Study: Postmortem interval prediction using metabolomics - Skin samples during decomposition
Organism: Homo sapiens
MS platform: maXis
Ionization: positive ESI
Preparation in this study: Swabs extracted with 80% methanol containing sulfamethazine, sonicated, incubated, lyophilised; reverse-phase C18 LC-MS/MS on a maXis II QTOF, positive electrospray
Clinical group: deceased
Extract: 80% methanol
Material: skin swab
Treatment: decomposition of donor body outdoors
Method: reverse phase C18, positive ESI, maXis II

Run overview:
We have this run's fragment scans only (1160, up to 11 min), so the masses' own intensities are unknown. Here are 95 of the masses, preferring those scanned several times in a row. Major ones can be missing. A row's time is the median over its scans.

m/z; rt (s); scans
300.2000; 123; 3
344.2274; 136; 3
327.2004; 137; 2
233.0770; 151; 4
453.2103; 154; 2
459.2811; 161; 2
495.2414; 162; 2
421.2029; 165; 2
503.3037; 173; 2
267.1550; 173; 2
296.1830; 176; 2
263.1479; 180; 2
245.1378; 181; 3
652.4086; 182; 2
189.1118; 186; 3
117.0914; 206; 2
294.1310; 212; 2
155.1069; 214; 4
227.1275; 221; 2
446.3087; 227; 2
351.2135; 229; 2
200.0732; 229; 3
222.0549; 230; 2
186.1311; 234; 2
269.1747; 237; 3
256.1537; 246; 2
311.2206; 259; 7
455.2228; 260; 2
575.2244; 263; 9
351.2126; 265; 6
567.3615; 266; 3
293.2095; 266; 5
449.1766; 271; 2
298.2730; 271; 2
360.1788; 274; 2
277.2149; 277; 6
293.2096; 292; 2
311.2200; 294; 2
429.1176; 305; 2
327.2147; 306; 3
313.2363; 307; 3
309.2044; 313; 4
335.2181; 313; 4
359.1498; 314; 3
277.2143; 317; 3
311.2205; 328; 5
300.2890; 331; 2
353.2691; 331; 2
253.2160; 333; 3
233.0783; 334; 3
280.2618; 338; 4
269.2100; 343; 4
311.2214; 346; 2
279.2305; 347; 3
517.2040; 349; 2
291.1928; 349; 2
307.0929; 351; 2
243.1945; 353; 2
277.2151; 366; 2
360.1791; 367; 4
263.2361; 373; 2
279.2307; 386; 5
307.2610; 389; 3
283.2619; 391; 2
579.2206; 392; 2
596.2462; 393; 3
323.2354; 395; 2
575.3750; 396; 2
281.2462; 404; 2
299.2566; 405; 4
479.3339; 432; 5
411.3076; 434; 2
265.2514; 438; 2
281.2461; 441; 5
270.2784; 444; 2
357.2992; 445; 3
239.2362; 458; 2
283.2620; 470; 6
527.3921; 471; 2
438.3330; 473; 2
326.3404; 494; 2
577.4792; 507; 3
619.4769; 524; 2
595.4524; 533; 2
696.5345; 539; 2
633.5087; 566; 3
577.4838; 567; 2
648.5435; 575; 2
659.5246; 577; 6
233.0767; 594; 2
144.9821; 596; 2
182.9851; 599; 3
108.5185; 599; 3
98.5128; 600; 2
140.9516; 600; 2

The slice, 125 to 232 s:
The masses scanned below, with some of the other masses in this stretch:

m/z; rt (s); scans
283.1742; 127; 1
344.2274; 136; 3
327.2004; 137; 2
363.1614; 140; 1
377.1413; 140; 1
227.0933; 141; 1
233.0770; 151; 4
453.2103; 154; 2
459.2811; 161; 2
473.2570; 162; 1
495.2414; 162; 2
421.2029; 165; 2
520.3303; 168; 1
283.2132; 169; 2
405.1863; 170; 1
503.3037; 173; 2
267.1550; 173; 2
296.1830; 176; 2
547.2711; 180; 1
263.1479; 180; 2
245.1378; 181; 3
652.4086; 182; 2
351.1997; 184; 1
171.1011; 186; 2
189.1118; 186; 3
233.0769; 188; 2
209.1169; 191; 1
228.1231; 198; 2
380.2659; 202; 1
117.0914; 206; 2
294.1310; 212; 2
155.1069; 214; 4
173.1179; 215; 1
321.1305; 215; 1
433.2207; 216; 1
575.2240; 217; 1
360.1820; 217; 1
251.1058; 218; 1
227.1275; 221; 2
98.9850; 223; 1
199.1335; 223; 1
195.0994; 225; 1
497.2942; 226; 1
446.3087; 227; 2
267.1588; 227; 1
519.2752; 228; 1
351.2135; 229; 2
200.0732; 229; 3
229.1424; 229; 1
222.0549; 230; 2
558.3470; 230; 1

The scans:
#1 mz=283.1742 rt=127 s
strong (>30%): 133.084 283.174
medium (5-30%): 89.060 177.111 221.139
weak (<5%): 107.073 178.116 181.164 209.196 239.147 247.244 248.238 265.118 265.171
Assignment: C12H26O7, seen as [M+H]+; assigned to Hexaethylene glycol, OCCOCCOCCOCCOCCOCCO. Class: Organooxygen compounds.
Ranked candidates for C12H26O7 [M+H]+: Hexaethylene glycol, OCCOCCOCCOCCOCCOCCO 0.92; other 0.08
Peak formulas, by exact mass: 89.060 = C4H9O2+ from *CCOCCO; 133.084 = C6H13O3+ from *CCOCCOCCO; 177.111 = C8H17O4+ from *CCOCCOCCOCCO; 221.139 = C10H21O5+ from *CCOCCOCCOCCOCCO; 239.147 = C10H23O6+ (loss of C2H4O); 283.174 = C12H27O7+ (precursor)

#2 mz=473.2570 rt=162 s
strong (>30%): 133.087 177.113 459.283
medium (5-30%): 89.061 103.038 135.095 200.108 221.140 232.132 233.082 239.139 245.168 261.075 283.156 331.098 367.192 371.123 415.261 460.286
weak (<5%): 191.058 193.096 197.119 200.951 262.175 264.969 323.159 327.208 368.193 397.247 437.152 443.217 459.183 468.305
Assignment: Low-mass fragments fit 103.038 C4H7O3+, 89.061 C4H9O2+.

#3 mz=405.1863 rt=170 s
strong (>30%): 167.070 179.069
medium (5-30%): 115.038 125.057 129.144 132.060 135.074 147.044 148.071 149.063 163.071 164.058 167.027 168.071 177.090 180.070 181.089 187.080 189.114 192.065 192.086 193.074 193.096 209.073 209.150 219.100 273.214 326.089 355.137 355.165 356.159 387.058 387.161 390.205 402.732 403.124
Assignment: Ion formula probably C22H29O7+. This scan alone may not settle the call. Much of the strong signal is not assigned to this ion.

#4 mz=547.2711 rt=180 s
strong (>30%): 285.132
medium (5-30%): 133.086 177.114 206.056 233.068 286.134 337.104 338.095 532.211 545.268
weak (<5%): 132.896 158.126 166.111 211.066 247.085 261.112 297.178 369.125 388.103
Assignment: Likely formula C12H22O6 ([2M+Na]+, ion C24H44NaO12+). Class: Hydroxy acids and derivatives. Another ion of the same compound would help confirm this.
Peak formulas, by exact mass: 133.086 = C6H13O3+; 177.114 = C8H17O4+; 233.068 = C9H13O7+

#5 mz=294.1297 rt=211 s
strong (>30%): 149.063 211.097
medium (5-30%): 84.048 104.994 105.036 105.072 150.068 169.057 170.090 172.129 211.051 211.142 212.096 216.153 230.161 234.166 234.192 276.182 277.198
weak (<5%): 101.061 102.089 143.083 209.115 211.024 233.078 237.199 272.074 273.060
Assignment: The ion is C13H21NNaO5+. Another ion of the same compound would help confirm this.
Peak formulas, by exact mass: 101.061 = C5H9O2+ (loss of C8H12NNaO3); 104.994 = C4H2NaO2+ (loss of C9H19NO3); 211.097 = C11H15O4+ (loss of C2H6NNaO); 233.078 = C11H14NaO4+ (loss of C2H7NO)

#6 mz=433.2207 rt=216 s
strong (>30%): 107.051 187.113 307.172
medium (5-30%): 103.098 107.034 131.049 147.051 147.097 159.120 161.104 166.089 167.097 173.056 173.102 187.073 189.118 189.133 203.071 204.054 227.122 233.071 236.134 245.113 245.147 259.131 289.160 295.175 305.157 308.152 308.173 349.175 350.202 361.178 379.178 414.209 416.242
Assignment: The ion is C24H33O7+. This scan alone may not settle the call.

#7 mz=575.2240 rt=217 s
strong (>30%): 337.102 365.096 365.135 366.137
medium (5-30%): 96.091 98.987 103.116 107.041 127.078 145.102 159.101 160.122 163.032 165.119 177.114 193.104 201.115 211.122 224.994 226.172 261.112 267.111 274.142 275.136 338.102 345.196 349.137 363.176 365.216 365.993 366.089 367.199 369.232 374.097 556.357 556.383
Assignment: Ion formula probably C31H36NaO9+. This scan alone may not settle the call.
Peak formulas, by exact mass: 145.102 = C11H13+; 159.101 = C8H15O3+; 337.102 = C18H18NaO5+; 349.137 = C20H22NaO4+; 365.096 = C19H18NaO6+

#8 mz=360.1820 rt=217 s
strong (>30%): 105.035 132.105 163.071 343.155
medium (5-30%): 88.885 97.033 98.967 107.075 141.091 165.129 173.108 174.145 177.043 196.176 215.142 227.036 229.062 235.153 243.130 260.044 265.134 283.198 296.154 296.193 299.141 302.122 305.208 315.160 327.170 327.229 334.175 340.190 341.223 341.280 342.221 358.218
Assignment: The ion is C20H26NO5+. This scan alone may not settle the call. Much of the strong signal is not assigned to this ion.

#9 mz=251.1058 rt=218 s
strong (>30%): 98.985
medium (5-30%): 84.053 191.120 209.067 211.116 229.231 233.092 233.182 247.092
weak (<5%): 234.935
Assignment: Ranked ion formulas (unconfirmed): C10H20O5P+, score 0.09.

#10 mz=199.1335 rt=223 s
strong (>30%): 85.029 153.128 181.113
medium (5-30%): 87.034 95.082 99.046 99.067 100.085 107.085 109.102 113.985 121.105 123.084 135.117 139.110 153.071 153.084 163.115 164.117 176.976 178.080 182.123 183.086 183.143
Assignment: Neutral losses: CH2O2 to 153.128, CH2O2 + H2O to 135.117. Low-mass fragments fit 109.102 C8H13+, 99.046 C5H7O2+, 85.029 C4H5O2+.

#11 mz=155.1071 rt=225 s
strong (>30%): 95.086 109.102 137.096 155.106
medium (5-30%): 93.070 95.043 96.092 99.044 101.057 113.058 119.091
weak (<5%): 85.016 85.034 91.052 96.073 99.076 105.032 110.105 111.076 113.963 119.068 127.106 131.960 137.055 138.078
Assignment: Likely formula C9H14O2 ([M+H]+, ion C9H15O2+). This scan alone may not settle the call.
Peak formulas, by exact mass: 93.070 = C7H9+ (loss of C2H6O2); 95.086 = C7H11+ (loss of C2H4O2); 99.044 = C5H7O2+ (loss of C4H8); 109.102 = C8H13+ (loss of CH2O2); 113.058 = C6H9O2+ (loss of C3H6); 137.096 = C9H13O+ (loss of H2O); 155.106 = C9H15O2+ (precursor)

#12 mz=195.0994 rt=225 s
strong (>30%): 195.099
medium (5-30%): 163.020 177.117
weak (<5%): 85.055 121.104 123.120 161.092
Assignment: Ion formula probably C11H15O3+. This scan alone may not settle the call.

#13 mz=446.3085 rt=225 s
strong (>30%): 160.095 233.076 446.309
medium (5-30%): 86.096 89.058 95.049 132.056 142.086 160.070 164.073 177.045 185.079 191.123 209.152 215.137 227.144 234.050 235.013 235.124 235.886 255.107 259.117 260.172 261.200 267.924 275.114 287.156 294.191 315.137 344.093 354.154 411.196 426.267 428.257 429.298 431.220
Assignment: Low-mass fragments fit 89.058 C4H9O2+, 86.096 C5H12N+. Often a marker: 86.096 (leucine or isoleucine immonium); isomers are possible.

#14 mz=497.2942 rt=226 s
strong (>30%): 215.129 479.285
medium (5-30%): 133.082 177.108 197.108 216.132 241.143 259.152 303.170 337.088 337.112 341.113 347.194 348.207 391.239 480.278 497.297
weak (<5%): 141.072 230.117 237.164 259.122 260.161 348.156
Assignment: Likely formula C23H44O11 ([M+H]+, ion C23H45O11+). This scan alone may not settle the call.
Ranked candidates for C23H44O11 [M+H]+: O=C(O)CCCCCCCC(=O)OCCOCCOCCOCCOCCOCCOCCO (in silico) 0.14; other 0.86
Peak formulas, by exact mass: 215.129 = C11H19O4+; 237.164 = C18H21+; 241.143 = C13H21O4+; 259.152 = C13H23O5+; 479.285 = C23H43O10+ (loss of H2O); 497.297 = C23H45O11+ (precursor)

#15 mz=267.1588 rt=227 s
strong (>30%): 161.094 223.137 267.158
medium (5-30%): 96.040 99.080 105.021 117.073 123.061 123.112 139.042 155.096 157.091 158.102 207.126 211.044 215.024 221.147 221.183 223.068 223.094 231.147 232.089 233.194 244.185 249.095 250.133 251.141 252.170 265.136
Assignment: Ion formula probably C15H23O4+. This scan alone may not settle the call. Much of the strong signal is not assigned to this ion.

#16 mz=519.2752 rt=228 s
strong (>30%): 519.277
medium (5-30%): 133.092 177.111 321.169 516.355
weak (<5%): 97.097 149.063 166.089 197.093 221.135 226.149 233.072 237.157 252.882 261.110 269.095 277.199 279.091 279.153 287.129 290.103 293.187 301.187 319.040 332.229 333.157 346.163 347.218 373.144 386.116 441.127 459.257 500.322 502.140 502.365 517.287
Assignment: Elutes with scan 14, and together they fit one molecule, C23H44O11, as [M+H]+ there and [M+Na]+ here. So this ion is probably C23H44NaO11+.

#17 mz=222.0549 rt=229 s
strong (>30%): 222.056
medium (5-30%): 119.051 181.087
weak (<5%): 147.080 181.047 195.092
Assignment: Ion formula probably C9H13NNaO2S+. Another ion of the same compound would help confirm this.

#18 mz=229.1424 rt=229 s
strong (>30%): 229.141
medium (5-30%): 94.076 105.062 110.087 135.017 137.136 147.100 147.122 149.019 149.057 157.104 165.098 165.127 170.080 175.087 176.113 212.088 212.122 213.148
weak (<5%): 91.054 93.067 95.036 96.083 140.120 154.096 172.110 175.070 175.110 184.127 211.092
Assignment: Ion formula probably C12H21O4+. This scan alone may not settle the call.

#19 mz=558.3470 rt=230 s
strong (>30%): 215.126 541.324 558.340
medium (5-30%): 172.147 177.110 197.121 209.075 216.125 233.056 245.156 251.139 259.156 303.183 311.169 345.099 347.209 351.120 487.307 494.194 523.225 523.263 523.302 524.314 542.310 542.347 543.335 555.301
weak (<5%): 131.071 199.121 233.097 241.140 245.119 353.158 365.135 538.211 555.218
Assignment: Neutral losses: NH3 to 541.324.

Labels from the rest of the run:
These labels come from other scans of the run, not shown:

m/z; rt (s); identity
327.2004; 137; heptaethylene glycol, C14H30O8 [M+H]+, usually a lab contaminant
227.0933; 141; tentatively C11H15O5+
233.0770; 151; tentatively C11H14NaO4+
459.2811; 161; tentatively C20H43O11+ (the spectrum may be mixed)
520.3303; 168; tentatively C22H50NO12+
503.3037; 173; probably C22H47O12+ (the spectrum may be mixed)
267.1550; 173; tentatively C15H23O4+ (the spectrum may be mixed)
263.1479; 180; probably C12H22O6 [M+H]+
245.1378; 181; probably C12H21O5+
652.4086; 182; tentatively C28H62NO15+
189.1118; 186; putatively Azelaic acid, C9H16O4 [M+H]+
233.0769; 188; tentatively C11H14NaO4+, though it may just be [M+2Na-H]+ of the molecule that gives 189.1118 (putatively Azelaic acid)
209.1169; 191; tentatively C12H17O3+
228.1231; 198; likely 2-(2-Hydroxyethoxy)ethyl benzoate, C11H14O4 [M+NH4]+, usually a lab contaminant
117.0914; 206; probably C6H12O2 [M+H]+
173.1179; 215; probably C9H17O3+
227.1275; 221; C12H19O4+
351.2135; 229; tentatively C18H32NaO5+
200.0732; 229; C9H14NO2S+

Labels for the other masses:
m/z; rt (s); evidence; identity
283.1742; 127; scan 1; Hexaethylene glycol, C12H26O7 [M+H]+, usually a lab contaminant
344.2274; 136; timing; probably [M+NH4]+ of the molecule that gives 327.2004 (heptaethylene glycol), usually a lab contaminant
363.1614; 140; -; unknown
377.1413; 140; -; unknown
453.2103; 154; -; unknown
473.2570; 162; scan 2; unknown
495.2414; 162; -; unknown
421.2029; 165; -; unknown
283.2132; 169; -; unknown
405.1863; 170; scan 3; tentatively C22H29O7+ (the spectrum may be mixed)
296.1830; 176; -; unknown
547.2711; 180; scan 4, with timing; probably [2M+Na]+ of the molecule that gives 263.1479 (C12H22O6)
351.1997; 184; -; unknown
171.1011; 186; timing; probably [M+H-H2O]+ of the molecule that gives 189.1118 (putatively Azelaic acid)
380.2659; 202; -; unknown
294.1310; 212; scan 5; probably C13H21NNaO5+
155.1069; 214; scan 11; probably C9H14O2 [M+H]+
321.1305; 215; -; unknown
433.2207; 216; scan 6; probably C24H33O7+
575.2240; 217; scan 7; tentatively C31H36NaO9+
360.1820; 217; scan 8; probably C20H26NO5+ (the spectrum may be mixed)
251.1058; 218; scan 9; unknown
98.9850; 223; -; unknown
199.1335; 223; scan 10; unknown
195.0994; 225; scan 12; tentatively C11H15O3+
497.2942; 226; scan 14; probably C23H44O11 [M+H]+
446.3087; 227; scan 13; unknown
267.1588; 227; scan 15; tentatively C15H23O4+ (the spectrum may be mixed)
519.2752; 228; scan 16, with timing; probably [M+Na]+ of the molecule that gives 497.2942 (C23H44O11)
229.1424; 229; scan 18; tentatively C12H21O4+
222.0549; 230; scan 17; tentatively C9H13NNaO2S+
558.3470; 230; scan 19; unknown

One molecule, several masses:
- At 137 s, 2 masses probably come from one molecule, heptaethylene glycol (C14H30O8), usually a lab contaminant: 327.2004 [M+H]+ and 344.2274 [M+NH4]+.
- At 180 s, 2 masses probably come from one molecule, C12H22O6: 263.1479 [M+H]+ and 547.2711 [2M+Na]+.
- At 186 s, 2 masses probably come from one molecule, putatively Azelaic acid (C9H16O4): 189.1118 [M+H]+ and 171.1011 [M+H-H2O]+.
- At 226 s, 2 masses probably come from one molecule, C23H44O11: 497.2942 [M+H]+ and 519.2752 [M+Na]+.